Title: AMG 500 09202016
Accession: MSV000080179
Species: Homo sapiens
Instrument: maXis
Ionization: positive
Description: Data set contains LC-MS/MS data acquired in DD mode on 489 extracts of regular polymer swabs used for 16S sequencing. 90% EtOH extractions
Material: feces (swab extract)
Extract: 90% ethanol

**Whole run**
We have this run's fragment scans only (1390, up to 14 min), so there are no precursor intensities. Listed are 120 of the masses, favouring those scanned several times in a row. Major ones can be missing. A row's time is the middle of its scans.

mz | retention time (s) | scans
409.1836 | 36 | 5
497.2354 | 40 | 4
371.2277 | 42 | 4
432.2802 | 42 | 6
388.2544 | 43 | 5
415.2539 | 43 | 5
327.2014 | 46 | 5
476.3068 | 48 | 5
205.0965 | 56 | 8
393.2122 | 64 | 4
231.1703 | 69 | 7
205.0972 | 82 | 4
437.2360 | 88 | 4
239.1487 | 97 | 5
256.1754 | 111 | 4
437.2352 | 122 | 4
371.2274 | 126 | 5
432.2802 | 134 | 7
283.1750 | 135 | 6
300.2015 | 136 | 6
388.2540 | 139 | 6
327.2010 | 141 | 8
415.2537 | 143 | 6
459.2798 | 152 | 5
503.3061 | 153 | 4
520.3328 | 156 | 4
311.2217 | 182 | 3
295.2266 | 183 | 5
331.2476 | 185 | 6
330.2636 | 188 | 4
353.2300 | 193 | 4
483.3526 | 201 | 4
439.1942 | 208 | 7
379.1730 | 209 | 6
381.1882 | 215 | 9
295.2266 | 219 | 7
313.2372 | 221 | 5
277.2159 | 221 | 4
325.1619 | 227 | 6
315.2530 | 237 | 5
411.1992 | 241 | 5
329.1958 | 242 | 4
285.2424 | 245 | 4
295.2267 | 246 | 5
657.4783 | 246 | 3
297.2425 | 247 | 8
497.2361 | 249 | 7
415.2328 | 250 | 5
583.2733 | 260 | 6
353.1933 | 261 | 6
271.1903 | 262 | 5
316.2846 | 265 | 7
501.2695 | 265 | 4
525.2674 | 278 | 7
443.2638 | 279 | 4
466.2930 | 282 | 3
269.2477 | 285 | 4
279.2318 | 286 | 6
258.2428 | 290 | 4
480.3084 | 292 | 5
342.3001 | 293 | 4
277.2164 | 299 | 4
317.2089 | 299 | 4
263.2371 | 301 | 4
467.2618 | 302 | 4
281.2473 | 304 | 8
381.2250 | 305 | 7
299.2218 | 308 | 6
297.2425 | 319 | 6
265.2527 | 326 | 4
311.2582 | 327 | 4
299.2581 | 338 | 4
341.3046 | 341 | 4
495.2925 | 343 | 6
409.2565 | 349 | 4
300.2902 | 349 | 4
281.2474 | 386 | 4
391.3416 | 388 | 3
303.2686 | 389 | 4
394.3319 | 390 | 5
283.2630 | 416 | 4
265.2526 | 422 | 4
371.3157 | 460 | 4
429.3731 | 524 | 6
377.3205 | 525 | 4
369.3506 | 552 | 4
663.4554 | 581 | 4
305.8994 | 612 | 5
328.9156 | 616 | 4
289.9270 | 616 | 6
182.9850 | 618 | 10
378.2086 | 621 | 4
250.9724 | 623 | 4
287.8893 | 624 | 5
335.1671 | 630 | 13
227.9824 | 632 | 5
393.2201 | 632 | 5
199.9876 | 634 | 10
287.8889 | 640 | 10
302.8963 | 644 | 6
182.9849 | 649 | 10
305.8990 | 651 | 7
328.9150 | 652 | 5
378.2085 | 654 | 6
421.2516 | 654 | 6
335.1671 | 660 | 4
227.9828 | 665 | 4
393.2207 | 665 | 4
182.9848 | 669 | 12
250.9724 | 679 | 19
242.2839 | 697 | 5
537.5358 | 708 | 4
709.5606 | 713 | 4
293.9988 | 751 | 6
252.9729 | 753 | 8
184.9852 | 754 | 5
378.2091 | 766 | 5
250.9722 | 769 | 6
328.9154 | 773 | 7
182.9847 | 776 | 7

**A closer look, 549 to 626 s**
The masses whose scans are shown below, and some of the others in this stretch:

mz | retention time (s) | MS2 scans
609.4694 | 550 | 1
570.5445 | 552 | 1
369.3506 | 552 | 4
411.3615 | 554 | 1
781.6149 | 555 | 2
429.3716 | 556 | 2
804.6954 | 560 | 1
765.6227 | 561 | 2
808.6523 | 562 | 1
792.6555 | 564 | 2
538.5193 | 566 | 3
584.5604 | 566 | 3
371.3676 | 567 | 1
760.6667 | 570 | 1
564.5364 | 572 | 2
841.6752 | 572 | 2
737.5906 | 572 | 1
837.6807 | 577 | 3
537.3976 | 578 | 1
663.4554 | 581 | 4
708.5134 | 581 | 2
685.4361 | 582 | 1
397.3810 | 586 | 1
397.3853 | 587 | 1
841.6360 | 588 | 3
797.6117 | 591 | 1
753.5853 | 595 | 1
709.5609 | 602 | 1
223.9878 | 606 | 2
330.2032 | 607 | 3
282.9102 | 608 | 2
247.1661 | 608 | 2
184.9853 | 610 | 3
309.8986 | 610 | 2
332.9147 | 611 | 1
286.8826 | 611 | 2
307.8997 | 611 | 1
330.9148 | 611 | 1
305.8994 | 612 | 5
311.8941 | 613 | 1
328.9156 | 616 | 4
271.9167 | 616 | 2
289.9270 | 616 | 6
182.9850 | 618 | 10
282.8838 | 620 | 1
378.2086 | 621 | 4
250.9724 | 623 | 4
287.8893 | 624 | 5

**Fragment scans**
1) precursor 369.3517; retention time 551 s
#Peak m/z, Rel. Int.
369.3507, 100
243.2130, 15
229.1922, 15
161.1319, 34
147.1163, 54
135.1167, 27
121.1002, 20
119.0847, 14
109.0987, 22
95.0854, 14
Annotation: Ion formula C27H45+; adduct and structure open. Possibly formed in the source.
Assigned peaks: 95.0854 C7H11+; 119.0847 C9H11+; 121.1002 C9H13+; 135.1167 C10H15+; 147.1163 C11H15+; 161.1319 C12H17+; 369.3507 C27H45+ precursor

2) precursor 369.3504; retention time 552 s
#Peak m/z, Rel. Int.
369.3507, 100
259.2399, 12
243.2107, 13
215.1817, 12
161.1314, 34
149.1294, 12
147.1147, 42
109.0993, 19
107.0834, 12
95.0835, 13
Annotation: Ion formula C27H45+; adduct and structure open. Possibly formed in the source.

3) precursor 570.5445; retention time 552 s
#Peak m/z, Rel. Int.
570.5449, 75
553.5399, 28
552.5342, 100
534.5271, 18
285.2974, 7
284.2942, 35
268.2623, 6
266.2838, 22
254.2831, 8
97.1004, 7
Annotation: Tentatively the lipid Cer 35:0;O3 (C35H71NO4, [M+H]+).
Assigned peaks: 97.1004 C7H13+; 254.2831 C17H36N+; 266.2838 C18H36N+; 268.2623 C17H34NO+; 284.2942 C18H38NO+; 552.5342 C35H70NO3+; 570.5449 C35H72NO4+ precursor

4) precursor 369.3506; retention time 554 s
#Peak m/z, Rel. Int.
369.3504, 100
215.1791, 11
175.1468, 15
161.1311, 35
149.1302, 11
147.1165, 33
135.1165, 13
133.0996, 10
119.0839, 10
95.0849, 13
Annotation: Ion formula C27H45+; adduct and structure open. Possibly formed in the source.
Assigned peaks: 95.0849 C7H11+; 133.0996 C10H13+; 135.1165 C10H15+; 147.1165 C11H15+; 161.1311 C12H17+; 175.1468 C13H19+; 215.1791 C16H23+; 369.3504 C27H45+ precursor

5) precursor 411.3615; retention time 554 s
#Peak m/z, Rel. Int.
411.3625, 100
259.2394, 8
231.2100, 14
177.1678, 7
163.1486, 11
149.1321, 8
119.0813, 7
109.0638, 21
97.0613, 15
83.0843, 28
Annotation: Tentative composition C29H47O+.

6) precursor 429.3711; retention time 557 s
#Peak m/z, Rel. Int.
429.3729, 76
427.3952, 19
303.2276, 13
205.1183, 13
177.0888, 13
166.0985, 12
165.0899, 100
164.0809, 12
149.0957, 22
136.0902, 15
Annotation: Tentative composition C29H49O2+.
Assigned peaks: 149.0957 C10H13O+; 165.0899 C10H13O2+; 166.0985 C10H14O2+•; 429.3729 C29H49O2+ precursor

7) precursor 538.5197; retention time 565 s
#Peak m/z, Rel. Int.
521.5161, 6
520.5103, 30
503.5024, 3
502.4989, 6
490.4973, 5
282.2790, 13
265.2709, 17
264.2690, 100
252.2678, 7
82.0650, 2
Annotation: [M+H]+ of Cer 18:1;O2/16:0, C34H67NO3 (rule-based lipid annotation).
Assigned peaks: 252.2678 C17H34N+; 282.2790 C18H36NO+; 490.4973 C33H64NO+

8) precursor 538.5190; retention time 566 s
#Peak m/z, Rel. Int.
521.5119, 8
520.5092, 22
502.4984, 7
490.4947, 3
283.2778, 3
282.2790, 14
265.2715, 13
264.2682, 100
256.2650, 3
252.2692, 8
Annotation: ceramide; Cer 18:1;O2/16:0; C34H67NO3; [M+H]+.
Assigned peaks: 264.2682 C18H34N+; 282.2790 C18H36NO+

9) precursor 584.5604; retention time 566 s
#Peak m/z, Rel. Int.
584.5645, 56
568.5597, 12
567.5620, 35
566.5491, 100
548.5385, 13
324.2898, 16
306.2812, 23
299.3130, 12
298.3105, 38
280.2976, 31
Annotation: Losses from the precursor: H2O to 566.5491, 2 H2O to 548.5385. No formula scored well. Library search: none.

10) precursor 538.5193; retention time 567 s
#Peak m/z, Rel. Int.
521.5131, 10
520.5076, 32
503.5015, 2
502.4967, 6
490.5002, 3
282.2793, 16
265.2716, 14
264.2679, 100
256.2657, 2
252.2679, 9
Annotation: Cer 18:1;O2/16:0, C34H67NO3, [M+H]+; ceramide by its class-specific fragments.
Assigned peaks: 252.2679 C17H34N+; 264.2679 C18H34N+; 502.4967 C34H64NO+; 520.5076 C34H66NO2+

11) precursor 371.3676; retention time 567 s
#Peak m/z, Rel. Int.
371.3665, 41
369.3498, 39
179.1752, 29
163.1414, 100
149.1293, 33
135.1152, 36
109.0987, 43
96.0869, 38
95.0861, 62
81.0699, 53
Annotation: Tentative composition C27H47+. Some main peaks are unassigned, so the spectrum may be mixed.

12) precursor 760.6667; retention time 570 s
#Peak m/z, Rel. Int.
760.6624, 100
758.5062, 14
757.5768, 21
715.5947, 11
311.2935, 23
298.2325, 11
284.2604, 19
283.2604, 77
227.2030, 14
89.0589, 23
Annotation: Tentative composition C44H90NO8+. This scan alone may not settle the call.

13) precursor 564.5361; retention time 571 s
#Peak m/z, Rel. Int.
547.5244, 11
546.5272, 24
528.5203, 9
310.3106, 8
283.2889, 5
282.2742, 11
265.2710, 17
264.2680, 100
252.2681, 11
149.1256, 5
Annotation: Ion C36H70NO3+, likely [M+H]+ of C36H69NO3; structure open. This scan alone may not settle the call.
Assigned peaks: 252.2681 C17H34N+; 264.2680 C18H34N+

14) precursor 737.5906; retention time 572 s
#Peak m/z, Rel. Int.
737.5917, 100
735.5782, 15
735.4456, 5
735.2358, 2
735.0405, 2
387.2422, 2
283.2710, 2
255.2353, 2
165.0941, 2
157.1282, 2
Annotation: Tentative composition C44H81O8+. This scan alone may not settle the call.

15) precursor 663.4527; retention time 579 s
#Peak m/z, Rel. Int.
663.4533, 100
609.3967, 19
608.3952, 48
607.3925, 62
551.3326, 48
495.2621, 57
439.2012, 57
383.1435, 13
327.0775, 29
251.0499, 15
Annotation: [M+H]+ of C42H63O4P, probably Tris(2,4-di-tert-butylphenyl)phosphate, CC(C)(C)c1ccc(OP(=O)(Oc2ccc(C(C)(C)C)cc2C(C)(C)C)Oc2ccc(C(C)(C)C)cc2C(C)(C)C)c(C(C)(C)C)c1. Likely class: Organic phosphoric acids and derivatives.
Ranked candidates for C42H63O4P [M+H]+: Tris(2,4-di-tert-butylphenyl)phosphate, CC(C)(C)c1ccc(OP(=O)(Oc2ccc(C(C)(C)C)cc2C(C)(C)C)Oc2ccc(C(C)(C)C)cc2C(C)(C)C)c(C(C)(C)C)c1 (0.78); other (0.22)
Assigned peaks: 327.0775 C18H16O4P+; 439.2012 C26H32O4P+; 495.2621 C30H40O4P+; 608.3952 C38H57O4P+•; 663.4533 C42H64O4P+ precursor

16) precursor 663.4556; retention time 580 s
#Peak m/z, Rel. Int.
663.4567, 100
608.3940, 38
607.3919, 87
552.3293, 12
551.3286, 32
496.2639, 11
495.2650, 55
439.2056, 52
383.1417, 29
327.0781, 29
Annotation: Tris(2,4-di-tert-butylphenyl)phosphate, C42H63O4P, [M+H]+, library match (level 2). SMILES CC(C)(C)c1ccc(OP(=O)(Oc2ccc(C(C)(C)C)cc2C(C)(C)C)Oc2ccc(C(C)(C)C)cc2C(C)(C)C)c(C(C)(C)C)c1.
Assigned peaks: 495.2650 C30H40O4P+; 663.4567 C42H64O4P+ precursor

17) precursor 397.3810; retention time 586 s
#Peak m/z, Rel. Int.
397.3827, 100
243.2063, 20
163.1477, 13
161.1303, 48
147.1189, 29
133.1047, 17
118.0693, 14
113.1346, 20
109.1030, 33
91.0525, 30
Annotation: Tentative composition C29H49+. This scan alone may not settle the call. Some main peaks are unassigned, so the spectrum may be mixed.

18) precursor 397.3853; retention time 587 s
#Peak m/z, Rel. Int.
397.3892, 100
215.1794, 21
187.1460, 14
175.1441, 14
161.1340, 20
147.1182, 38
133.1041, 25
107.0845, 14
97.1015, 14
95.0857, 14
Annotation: By mass alone: 107.0845 C8H11+, 95.0857 C7H11+. No formula scored well. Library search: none.

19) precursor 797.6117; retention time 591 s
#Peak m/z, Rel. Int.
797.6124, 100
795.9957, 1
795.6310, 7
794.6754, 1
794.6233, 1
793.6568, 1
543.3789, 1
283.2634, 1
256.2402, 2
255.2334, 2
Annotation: Tentative composition C44H86NaO10+. This ion alone may not settle the call.

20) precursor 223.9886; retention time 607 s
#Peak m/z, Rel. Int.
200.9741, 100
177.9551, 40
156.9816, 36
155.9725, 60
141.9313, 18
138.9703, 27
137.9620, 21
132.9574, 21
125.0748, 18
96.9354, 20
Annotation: Likely inorganic or metal-containing ion.

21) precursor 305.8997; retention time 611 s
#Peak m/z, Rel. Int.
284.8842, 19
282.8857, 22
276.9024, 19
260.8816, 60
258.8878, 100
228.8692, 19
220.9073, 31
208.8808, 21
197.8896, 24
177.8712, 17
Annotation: Likely inorganic or metal-containing ion.

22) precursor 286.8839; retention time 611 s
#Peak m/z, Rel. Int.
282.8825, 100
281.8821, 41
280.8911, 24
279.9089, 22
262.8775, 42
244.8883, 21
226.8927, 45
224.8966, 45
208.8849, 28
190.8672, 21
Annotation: Likely inorganic or metal-containing ion.

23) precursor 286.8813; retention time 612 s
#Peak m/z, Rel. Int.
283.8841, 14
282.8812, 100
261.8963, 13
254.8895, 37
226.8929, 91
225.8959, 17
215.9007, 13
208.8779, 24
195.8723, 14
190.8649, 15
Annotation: Likely inorganic or metal-containing ion.

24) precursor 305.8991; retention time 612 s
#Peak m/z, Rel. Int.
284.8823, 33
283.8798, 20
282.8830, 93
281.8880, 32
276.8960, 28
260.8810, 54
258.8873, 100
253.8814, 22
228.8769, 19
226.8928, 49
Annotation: Likely inorganic or metal-containing ion.

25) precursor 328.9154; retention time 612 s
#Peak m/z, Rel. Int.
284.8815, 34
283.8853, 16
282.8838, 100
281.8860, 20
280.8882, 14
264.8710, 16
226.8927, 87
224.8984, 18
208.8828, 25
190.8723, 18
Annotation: Likely inorganic or metal-containing ion.

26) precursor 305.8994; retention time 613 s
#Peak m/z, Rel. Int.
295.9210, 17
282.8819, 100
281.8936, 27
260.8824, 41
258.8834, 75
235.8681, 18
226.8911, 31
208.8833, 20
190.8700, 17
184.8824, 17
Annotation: Likely inorganic or metal-containing ion.

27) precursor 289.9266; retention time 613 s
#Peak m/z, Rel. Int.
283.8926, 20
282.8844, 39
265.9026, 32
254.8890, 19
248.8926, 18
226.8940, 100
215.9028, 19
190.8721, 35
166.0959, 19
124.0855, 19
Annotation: Likely inorganic or metal-containing ion.

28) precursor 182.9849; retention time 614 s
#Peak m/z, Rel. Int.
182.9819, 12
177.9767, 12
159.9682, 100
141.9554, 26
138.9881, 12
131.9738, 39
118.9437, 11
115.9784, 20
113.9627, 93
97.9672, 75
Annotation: Likely inorganic or metal-containing ion.

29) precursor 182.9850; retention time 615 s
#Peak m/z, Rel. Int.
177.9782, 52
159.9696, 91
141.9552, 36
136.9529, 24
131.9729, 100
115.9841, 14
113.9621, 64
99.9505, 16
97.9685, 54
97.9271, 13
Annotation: Likely inorganic or metal-containing ion.

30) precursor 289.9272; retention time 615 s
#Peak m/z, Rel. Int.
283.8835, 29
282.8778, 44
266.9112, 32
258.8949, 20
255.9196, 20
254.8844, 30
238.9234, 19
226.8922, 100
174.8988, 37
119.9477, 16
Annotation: Likely inorganic or metal-containing ion.

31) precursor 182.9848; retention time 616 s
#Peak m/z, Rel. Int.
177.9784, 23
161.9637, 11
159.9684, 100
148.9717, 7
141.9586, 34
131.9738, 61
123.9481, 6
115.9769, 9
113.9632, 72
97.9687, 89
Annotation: Likely inorganic or metal-containing ion.

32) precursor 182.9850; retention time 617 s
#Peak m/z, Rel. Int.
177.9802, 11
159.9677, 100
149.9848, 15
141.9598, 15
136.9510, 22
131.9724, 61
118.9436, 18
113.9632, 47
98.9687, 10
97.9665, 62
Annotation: Likely inorganic or metal-containing ion.

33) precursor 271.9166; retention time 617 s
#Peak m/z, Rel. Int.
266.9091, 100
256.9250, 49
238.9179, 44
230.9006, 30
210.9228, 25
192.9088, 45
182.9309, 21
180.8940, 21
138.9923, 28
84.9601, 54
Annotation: Likely inorganic or metal-containing ion.

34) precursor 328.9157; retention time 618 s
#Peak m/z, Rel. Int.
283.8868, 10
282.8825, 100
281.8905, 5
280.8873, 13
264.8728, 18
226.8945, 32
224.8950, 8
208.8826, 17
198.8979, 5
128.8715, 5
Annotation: Likely inorganic or metal-containing ion.

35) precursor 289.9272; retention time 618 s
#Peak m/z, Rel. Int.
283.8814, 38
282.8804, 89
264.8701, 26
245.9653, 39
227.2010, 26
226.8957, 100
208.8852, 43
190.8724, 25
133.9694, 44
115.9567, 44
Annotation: Likely inorganic or metal-containing ion.

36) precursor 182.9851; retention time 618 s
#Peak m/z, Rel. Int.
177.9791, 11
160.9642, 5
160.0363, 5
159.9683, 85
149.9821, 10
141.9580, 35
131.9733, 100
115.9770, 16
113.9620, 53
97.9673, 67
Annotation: Likely inorganic or metal-containing ion.

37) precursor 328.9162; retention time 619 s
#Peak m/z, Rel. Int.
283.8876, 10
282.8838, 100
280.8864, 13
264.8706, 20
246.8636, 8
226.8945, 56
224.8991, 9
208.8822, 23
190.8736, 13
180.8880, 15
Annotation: Likely inorganic or metal-containing ion.

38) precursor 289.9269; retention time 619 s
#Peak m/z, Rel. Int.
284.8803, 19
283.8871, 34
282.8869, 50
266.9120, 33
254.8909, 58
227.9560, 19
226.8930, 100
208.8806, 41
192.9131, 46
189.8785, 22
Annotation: Likely inorganic or metal-containing ion.

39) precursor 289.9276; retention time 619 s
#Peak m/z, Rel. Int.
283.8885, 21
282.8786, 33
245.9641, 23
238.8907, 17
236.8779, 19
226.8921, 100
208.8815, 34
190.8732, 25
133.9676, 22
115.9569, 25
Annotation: Likely inorganic or metal-containing ion.

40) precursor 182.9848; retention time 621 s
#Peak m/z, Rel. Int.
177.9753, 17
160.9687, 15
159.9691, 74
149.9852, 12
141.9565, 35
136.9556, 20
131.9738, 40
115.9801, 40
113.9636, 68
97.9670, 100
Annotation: Likely inorganic or metal-containing ion.

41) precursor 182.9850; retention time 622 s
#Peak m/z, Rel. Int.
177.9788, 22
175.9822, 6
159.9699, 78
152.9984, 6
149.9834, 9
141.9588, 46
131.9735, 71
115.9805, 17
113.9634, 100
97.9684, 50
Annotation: Likely inorganic or metal-containing ion.

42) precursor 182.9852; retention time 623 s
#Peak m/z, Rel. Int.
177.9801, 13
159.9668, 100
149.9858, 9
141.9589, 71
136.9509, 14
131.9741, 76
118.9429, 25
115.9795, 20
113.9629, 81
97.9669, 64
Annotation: Likely inorganic or metal-containing ion.

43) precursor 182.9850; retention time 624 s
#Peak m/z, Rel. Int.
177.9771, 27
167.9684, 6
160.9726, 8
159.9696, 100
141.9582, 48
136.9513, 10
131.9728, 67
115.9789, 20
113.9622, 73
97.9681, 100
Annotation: Likely inorganic or metal-containing ion.

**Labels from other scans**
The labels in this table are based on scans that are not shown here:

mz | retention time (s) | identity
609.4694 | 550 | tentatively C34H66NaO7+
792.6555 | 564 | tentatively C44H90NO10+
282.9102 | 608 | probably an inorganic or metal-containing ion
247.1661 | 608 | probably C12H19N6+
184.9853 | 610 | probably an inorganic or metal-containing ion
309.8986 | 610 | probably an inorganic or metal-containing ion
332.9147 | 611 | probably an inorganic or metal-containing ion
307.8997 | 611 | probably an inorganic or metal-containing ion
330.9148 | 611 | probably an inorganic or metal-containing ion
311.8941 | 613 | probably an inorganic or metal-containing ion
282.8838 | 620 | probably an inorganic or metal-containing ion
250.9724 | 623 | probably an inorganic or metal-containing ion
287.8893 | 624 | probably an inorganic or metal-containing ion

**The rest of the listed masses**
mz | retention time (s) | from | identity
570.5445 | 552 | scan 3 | tentatively Cer 35:0;O3, C35H71NO4 [M+H]+
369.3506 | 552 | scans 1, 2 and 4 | C27H45+
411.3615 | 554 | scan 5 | tentatively C29H47O+
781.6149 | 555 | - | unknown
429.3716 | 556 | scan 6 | tentatively C29H49O2+
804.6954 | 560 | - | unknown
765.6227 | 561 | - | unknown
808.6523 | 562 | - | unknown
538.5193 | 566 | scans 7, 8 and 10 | Cer 18:1;O2/16:0, C34H67NO3 [M+H]+
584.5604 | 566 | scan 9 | unknown
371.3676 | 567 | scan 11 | tentatively C27H47+ (the spectrum may be mixed)
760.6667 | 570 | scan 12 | tentatively C44H90NO8+
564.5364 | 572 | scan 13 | probably C36H69NO3 [M+H]+
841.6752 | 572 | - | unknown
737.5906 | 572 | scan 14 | tentatively C44H81O8+
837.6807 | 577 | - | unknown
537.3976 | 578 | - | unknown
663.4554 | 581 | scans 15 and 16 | likely Tris(2,4-di-tert-butylphenyl)phosphate, C42H63O4P [M+H]+, usually a lab contaminant
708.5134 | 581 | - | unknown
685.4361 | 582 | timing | probably [M+Na]+ of the molecule that gives 663.4554 (likely Tris(2,4-di-tert-butylphenyl)phosphate), usually a lab contaminant
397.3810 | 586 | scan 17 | tentatively C29H49+ (the spectrum may be mixed)
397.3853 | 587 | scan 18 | unknown
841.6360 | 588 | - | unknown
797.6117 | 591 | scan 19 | tentatively C44H86NaO10+
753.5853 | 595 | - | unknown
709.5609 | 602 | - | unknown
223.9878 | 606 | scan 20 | probably an inorganic or metal-containing ion
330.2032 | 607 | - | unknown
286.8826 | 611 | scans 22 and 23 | probably an inorganic or metal-containing ion
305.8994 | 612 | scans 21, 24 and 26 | probably an inorganic or metal-containing ion
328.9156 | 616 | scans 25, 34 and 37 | probably an inorganic or metal-containing ion
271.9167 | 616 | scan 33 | probably an inorganic or metal-containing ion
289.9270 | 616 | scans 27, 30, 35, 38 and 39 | probably an inorganic or metal-containing ion
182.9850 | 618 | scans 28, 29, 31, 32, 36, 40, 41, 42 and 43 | probably an inorganic or metal-containing ion
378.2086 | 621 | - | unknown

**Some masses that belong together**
- At 581 s, 2 masses probably come from one molecule, likely Tris(2,4-di-tert-butylphenyl)phosphate (C42H63O4P), usually a lab contaminant: 663.4554 [M+H]+ and 685.4361 [M+Na]+.